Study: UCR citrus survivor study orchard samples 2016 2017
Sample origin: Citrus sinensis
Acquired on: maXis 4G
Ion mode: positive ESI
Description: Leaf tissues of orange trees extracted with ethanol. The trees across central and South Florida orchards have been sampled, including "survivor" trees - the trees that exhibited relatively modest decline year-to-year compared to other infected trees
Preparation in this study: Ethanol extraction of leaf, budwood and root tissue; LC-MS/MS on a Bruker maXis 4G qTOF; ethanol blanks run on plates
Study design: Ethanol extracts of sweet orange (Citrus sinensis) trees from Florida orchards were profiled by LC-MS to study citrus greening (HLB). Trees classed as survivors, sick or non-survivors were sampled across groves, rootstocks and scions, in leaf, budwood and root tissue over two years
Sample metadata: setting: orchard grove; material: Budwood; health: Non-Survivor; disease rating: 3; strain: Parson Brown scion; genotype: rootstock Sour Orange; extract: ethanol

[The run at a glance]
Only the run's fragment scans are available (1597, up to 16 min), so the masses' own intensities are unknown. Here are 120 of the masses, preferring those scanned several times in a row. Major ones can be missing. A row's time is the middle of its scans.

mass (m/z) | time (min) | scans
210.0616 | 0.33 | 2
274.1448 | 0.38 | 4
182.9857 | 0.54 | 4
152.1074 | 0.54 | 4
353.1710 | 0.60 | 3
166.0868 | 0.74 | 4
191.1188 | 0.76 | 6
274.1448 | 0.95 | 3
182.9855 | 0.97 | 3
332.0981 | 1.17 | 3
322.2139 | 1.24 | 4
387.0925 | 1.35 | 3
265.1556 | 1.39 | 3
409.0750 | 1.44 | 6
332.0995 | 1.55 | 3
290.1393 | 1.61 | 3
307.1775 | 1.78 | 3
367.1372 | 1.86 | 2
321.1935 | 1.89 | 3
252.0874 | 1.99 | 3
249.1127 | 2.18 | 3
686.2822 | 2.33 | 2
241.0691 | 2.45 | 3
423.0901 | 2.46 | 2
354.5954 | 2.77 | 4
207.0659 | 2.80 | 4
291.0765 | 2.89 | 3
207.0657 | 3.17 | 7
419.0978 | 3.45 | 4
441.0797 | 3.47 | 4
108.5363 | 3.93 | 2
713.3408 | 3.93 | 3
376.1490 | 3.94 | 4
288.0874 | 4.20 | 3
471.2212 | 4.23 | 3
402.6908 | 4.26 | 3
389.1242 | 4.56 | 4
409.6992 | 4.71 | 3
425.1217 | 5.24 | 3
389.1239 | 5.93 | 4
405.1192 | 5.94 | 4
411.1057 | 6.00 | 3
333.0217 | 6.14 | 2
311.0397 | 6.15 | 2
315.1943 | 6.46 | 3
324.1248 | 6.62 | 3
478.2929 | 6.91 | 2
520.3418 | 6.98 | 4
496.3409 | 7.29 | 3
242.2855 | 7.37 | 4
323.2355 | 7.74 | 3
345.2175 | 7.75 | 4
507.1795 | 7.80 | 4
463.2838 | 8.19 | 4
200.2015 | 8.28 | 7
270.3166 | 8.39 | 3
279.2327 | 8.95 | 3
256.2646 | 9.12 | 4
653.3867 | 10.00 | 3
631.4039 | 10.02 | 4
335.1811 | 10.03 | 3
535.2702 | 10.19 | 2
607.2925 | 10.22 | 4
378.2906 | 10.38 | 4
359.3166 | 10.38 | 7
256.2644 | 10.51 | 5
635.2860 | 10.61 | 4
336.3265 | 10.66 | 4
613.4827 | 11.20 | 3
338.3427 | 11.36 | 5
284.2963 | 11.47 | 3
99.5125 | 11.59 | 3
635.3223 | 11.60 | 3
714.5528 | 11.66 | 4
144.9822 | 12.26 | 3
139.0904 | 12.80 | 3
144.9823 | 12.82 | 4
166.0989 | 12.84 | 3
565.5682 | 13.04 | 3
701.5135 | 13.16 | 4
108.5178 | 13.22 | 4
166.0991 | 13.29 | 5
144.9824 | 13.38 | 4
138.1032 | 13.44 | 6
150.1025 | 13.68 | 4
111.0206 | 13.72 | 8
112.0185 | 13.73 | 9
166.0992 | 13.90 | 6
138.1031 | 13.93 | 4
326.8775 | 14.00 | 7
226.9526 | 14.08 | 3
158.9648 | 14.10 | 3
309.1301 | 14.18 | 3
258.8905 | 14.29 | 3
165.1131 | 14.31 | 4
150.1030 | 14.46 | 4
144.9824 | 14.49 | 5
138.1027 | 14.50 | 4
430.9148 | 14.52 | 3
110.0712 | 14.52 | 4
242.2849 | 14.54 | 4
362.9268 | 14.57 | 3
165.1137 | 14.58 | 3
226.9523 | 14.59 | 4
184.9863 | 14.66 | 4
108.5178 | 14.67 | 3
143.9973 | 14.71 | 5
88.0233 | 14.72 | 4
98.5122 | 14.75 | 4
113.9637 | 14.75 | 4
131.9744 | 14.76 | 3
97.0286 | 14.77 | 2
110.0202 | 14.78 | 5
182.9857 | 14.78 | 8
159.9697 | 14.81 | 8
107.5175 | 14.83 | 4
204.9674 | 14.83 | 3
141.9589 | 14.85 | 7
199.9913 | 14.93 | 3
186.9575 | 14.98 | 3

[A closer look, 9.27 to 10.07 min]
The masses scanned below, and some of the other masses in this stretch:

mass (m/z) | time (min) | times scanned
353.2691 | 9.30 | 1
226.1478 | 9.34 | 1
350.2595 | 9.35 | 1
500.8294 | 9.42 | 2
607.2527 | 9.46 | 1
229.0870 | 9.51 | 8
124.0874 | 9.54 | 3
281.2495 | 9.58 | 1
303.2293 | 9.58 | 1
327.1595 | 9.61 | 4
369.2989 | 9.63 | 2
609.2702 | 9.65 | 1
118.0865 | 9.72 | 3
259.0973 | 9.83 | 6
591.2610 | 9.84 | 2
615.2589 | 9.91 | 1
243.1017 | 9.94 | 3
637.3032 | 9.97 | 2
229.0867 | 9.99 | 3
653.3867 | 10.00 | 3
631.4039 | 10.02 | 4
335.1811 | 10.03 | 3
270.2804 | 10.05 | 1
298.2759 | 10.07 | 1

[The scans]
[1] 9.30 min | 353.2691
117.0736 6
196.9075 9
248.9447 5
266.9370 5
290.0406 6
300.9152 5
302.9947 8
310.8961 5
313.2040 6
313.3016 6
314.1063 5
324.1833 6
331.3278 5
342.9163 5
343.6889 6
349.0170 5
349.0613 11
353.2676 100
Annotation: Best ion formula, uncertain: C19H38NaO4+. Another ion of the same compound would help confirm this.

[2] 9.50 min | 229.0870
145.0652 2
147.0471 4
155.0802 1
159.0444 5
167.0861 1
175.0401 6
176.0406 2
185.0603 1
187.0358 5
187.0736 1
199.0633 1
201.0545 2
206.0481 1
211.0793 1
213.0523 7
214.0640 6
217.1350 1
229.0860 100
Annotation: Composition C14H13O3+; not identified further.

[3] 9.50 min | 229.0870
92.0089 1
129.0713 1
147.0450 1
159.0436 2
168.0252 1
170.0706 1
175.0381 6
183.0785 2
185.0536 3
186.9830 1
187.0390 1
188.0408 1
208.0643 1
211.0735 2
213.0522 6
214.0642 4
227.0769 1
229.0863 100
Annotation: Composition C14H13O3+; not identified further.

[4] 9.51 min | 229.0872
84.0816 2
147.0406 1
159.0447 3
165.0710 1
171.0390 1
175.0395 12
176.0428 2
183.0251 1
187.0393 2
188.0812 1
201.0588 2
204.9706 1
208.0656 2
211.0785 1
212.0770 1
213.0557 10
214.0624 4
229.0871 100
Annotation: Precursor loses C3H6 to 187.0393, CH2O2 + H2O to 165.0710. By mass alone: 84.0816 C5H10N+.

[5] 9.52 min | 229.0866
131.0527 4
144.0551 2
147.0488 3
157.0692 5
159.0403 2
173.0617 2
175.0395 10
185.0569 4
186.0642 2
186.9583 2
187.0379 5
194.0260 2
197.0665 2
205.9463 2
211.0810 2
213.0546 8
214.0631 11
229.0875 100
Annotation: Composition C14H13O3+; not identified further.

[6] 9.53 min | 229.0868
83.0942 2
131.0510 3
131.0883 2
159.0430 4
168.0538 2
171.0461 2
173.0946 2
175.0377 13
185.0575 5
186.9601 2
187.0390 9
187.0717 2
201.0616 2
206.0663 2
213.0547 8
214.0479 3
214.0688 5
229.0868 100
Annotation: Composition C14H13O3+; not identified further.

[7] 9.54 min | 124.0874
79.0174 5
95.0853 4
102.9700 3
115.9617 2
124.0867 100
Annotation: Best ion formula, uncertain: C6H10N3+. This scan alone may not settle the call.

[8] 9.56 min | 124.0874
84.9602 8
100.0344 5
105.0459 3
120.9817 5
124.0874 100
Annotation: Best ion formula, uncertain: C6H10N3+.

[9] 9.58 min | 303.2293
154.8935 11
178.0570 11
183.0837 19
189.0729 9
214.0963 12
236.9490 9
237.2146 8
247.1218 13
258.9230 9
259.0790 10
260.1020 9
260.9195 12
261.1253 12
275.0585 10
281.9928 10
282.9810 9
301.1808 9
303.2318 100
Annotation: Composition C18H32NaO2+; not identified further. Another ion of the same compound would help confirm this. Some main peaks are unassigned, so the spectrum may be mixed.

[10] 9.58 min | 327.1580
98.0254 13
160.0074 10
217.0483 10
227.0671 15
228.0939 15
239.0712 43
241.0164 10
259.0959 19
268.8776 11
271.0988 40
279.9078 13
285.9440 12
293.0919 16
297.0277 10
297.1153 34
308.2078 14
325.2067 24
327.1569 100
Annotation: Ion C20H23O4+, likely [M+H]+ of C20H22O4; structure open.

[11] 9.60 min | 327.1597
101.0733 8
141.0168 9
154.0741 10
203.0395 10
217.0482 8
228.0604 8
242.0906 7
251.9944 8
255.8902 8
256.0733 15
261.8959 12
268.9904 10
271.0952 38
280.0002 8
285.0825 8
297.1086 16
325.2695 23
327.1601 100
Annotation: Best ion formula, uncertain: C20H23O4+.

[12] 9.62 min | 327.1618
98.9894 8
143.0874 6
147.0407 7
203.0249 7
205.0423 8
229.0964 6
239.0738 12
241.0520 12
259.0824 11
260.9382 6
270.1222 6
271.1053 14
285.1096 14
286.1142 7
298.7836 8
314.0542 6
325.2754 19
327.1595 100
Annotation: Best ion formula, uncertain: C20H23O4+. This scan alone may not settle the call.

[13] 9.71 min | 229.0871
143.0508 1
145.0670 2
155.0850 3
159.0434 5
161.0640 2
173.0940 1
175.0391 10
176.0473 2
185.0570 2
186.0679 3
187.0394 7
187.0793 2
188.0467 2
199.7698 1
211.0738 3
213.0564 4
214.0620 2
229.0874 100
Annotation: Ion C14H13O3+, likely [M+H]+ of C14H12O3; structure open. Confidence 0.93.
Peaks:
229.0874 C14H13O3+ (precursor)
211.0738 C14H11O2+
187.0394 C11H7O3+
175.0391 C10H7O3+
159.0434 C10H7O2+
155.0850 C12H11+
Chance of each structure for C14H12O3 [M+H]+:
Seselin, CC1(C)C=Cc2c(ccc3ccc(=O)oc23)O1 (19%)
Xanthyletin, CC1(C)C=Cc2cc3ccc(=O)oc3cc2O1 (11%)
not listed (70%)

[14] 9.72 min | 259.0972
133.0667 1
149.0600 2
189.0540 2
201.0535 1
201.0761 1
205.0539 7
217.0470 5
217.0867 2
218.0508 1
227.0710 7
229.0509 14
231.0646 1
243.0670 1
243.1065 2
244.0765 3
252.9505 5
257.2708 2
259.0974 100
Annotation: Ion C15H15O4+, likely [M+H]+ of C15H14O4; structure open. Confidence 0.77. Class: Coumarins and derivatives.
Peaks:
259.0974 C15H15O4+ (precursor)
243.0670 C14H11O4+
231.0646 C13H11O4+
229.0509 C13H9O4+
227.0710 C14H11O3+
217.0867 C13H13O3+
201.0535 C12H9O3+
189.0540 C11H9O3+
149.0600 C9H9O2+

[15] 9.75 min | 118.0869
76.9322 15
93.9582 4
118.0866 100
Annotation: Best ion formula, uncertain: C5H12NO2+.

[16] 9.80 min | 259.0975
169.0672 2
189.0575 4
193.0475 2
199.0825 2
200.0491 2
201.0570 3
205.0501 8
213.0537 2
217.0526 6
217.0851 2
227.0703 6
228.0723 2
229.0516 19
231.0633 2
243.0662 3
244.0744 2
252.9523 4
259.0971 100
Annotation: Ion C15H15O4+, likely [M+H]+ of C15H14O4; structure open.

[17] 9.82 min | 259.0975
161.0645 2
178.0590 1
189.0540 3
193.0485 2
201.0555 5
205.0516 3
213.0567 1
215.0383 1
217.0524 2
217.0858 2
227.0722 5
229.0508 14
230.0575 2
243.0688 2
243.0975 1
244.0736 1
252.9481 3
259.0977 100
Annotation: Ion C15H15O4+, likely [M+H]+ of C15H14O4; structure open. This scan alone may not settle the call. Confidence 0.76.
Peaks:
259.0977 C15H15O4+ (precursor)
229.0508 C13H9O4+
217.0858 C13H13O3+
201.0555 C12H9O3+
193.0485 C10H9O4+
189.0540 C11H9O3+
Chance of each structure for C15H14O4 [M+H]+:
5-Methoxyseselin, COc1cc2c(c3oc(=O)ccc13)C=CC(C)(C)O2 (8%)
Xanthoxyletin, COc1c2c(cc3oc(=O)ccc13)OC(C)(C)C=C2 (6%)
not listed (86%)

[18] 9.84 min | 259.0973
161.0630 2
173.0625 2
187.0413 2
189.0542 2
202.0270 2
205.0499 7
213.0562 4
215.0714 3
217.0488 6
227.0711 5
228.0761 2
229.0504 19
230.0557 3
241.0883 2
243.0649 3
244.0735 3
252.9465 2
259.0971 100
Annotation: Ion C15H15O4+, likely [M+H]+ of C15H14O4; structure open. Confidence 0.86.
Peaks:
259.0971 C15H15O4+ (precursor)
243.0649 C14H11O4+
229.0504 C13H9O4+
227.0711 C14H11O3+
217.0488 C12H9O4+
215.0714 C13H11O3+
213.0562 C13H9O3+
205.0499 C11H9O4+
189.0542 C11H9O3+
Chance of each structure for C15H14O4 [M+H]+:
Xanthoxyletin, COc1c2c(cc3oc(=O)ccc13)OC(C)(C)C=C2 (24%)
5-Methoxyseselin, COc1cc2c(c3oc(=O)ccc13)C=CC(C)(C)O2 (7%)
not listed (69%)

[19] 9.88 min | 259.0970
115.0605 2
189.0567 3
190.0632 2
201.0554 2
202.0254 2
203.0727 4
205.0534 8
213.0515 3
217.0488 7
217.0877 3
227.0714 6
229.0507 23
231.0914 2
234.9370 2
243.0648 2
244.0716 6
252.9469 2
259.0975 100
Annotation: Ion C15H15O4+, likely [M+H]+ of C15H14O4; structure open. Confidence 0.85.
Peaks:
259.0975 C15H15O4+ (precursor)
243.0648 C14H11O4+
229.0507 C13H9O4+
227.0714 C14H11O3+
217.0488 C12H9O4+
201.0554 C12H9O3+
Chance of each structure for C15H14O4 [M+H]+:
Xanthoxyletin, COc1c2c(cc3oc(=O)ccc13)OC(C)(C)C=C2 (24%)
5-Methoxyseselin, COc1cc2c(c3oc(=O)ccc13)C=CC(C)(C)O2 (7%)
not listed (69%)

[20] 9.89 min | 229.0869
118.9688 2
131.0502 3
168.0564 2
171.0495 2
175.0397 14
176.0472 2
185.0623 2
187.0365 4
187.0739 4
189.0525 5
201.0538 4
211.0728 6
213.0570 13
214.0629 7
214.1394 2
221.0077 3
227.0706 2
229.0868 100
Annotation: Composition C14H13O3+; not identified further. This scan alone may not settle the call.

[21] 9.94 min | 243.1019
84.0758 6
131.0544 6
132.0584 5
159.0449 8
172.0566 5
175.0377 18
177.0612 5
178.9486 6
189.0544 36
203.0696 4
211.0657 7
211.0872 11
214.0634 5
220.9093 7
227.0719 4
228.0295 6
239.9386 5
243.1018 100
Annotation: Ion C15H15O3+, likely [M+H]+ of C15H14O3; structure open.

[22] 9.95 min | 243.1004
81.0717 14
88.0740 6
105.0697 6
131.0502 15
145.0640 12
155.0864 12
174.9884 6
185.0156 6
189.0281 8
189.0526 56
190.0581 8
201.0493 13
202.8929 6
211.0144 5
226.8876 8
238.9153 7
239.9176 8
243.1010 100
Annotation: Best ion formula, uncertain: C15H15O3+.

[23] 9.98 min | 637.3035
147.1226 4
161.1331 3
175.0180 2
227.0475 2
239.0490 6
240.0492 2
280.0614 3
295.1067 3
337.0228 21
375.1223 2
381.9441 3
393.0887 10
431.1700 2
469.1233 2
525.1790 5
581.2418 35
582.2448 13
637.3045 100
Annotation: Best ion formula, uncertain: C23H46N6NaO13+. Confidence 0.69.
Peaks:
637.3045 C23H46N6NaO13+ (precursor)
581.2418 C19H38N6NaO13+
525.1790 C15H30N6NaO13+
393.0887 C10H18N4NaO11+
161.1331 C12H17+
147.1226 C5H15N4O+
Chance of each structure for C23H46N6O13 [M+Na]+:
Neomycin, NCC1OC(OC2C(CO)OC(OC3C(O)C(N)CC(N)C3OC3OC(CN)C(O)C(O)C3N)C2O)C(N)C(O)C1O (25%)
not listed (75%)

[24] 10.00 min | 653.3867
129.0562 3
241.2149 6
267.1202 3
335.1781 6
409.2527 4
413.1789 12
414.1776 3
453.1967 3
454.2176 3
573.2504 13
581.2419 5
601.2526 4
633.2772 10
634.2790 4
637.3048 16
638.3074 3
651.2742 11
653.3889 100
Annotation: Composition C33H58NaO11+; not identified further. This scan alone may not settle the call.

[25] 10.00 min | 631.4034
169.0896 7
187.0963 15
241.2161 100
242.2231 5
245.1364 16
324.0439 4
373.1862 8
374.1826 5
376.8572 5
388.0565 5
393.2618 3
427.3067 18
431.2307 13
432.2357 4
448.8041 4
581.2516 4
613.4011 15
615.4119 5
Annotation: Ion C33H59O11+, likely [M+H]+ of C33H58O11; structure open. Another ion of the same compound would help confirm this. Confidence 0.73.
Peaks:
431.2307 C21H35O9+
427.3067 C24H43O6+
373.1862 C18H29O8+
245.1364 C12H21O5+
241.2161 C15H29O2+
187.0963 C9H15O4+

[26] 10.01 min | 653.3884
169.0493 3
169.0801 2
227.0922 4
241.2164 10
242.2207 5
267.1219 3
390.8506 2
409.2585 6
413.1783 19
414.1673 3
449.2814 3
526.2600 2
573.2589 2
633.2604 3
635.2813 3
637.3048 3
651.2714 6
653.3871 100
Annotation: Appears at about the same time as scan 25, and together they fit one molecule, C33H58O11, as [M+H]+ there and [M+Na]+ here. The ion is then C33H58NaO11+.
Peaks:
653.3871 C33H58NaO11+ (precursor)
241.2164 C15H29O2+
227.0922 C11H15O5+
169.0493 C8H9O4+

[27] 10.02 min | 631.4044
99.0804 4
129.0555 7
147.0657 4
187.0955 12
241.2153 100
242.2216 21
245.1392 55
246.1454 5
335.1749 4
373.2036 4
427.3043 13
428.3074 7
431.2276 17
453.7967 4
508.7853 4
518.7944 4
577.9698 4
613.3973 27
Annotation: Best ion formula, uncertain: C33H59O11+. Another ion of the same compound would help confirm this. Confidence 0.65.
Peaks:
613.3973 C33H57O10+
431.2276 C21H35O9+
427.3043 C24H43O6+
245.1392 C12H21O5+
241.2153 C15H29O2+
187.0955 C9H15O4+
147.0657 C6H11O4+
129.0555 C6H9O3+
99.0804 C6H11O+

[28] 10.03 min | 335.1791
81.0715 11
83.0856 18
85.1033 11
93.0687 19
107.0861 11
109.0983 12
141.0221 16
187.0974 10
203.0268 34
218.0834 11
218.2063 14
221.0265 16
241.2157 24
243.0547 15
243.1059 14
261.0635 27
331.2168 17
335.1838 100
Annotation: By mass alone: 107.0861 C8H11+, 83.0856 C6H11+.

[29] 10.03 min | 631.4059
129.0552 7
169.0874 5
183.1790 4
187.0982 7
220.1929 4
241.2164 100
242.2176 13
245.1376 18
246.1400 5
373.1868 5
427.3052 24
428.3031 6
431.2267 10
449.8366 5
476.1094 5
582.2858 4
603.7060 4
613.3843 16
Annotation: Ion C33H59O11+, likely [M+H]+ of C33H58O11; structure open. Another ion of the same compound would help confirm this. Confidence 0.84.
Peaks:
431.2267 C21H35O9+
427.3052 C24H43O6+
373.1868 C18H29O8+
245.1376 C12H21O5+
241.2164 C15H29O2+
129.0552 C6H9O3+

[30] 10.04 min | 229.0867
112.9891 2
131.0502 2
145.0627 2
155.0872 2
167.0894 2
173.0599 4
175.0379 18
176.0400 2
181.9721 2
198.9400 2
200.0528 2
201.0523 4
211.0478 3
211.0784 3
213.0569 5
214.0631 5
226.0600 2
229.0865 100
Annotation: Composition C14H13O3+; not identified further.

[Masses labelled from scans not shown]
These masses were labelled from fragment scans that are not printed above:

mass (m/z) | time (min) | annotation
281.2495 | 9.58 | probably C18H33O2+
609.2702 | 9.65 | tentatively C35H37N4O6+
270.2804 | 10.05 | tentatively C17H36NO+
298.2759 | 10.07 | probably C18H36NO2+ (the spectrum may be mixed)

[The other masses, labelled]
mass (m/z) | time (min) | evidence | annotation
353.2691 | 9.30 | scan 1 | tentatively C19H38NaO4+
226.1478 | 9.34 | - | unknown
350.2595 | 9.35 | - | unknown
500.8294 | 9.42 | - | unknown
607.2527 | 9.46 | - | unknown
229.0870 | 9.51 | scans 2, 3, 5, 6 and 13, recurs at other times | probably C14H12O3 [M+H]+ (perhaps background, or a peak's tail)
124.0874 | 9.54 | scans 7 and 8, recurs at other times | tentatively C6H10N3+ (perhaps background, or a peak's tail)
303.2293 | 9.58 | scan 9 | probably C18H32NaO2+ (the spectrum may be mixed)
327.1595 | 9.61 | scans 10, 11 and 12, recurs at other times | probably C20H22O4 [M+H]+ (perhaps background, or a peak's tail)
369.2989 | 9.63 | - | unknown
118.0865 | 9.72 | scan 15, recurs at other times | tentatively C5H12NO2+ (perhaps background, or a peak's tail)
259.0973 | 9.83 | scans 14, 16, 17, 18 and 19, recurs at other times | probably C15H14O4 [M+H]+ (perhaps background, or a peak's tail)
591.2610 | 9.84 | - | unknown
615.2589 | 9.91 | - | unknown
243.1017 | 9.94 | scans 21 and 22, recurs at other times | probably C15H14O3 [M+H]+ (perhaps background, or a peak's tail)
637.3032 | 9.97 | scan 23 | tentatively C23H46N6NaO13+
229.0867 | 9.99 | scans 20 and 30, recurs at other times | probably C14H13O3+ (perhaps background, or a peak's tail)
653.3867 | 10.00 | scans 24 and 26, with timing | probably [M+Na]+ of the molecule that gives 631.4039 (C33H58O11)
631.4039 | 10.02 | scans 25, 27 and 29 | probably C33H58O11 [M+H]+
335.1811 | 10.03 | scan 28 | unknown

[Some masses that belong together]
- At 10.02 min, 2 masses probably come from one molecule, C33H58O11: 631.4039 [M+H]+ and 653.3867 [M+Na]+.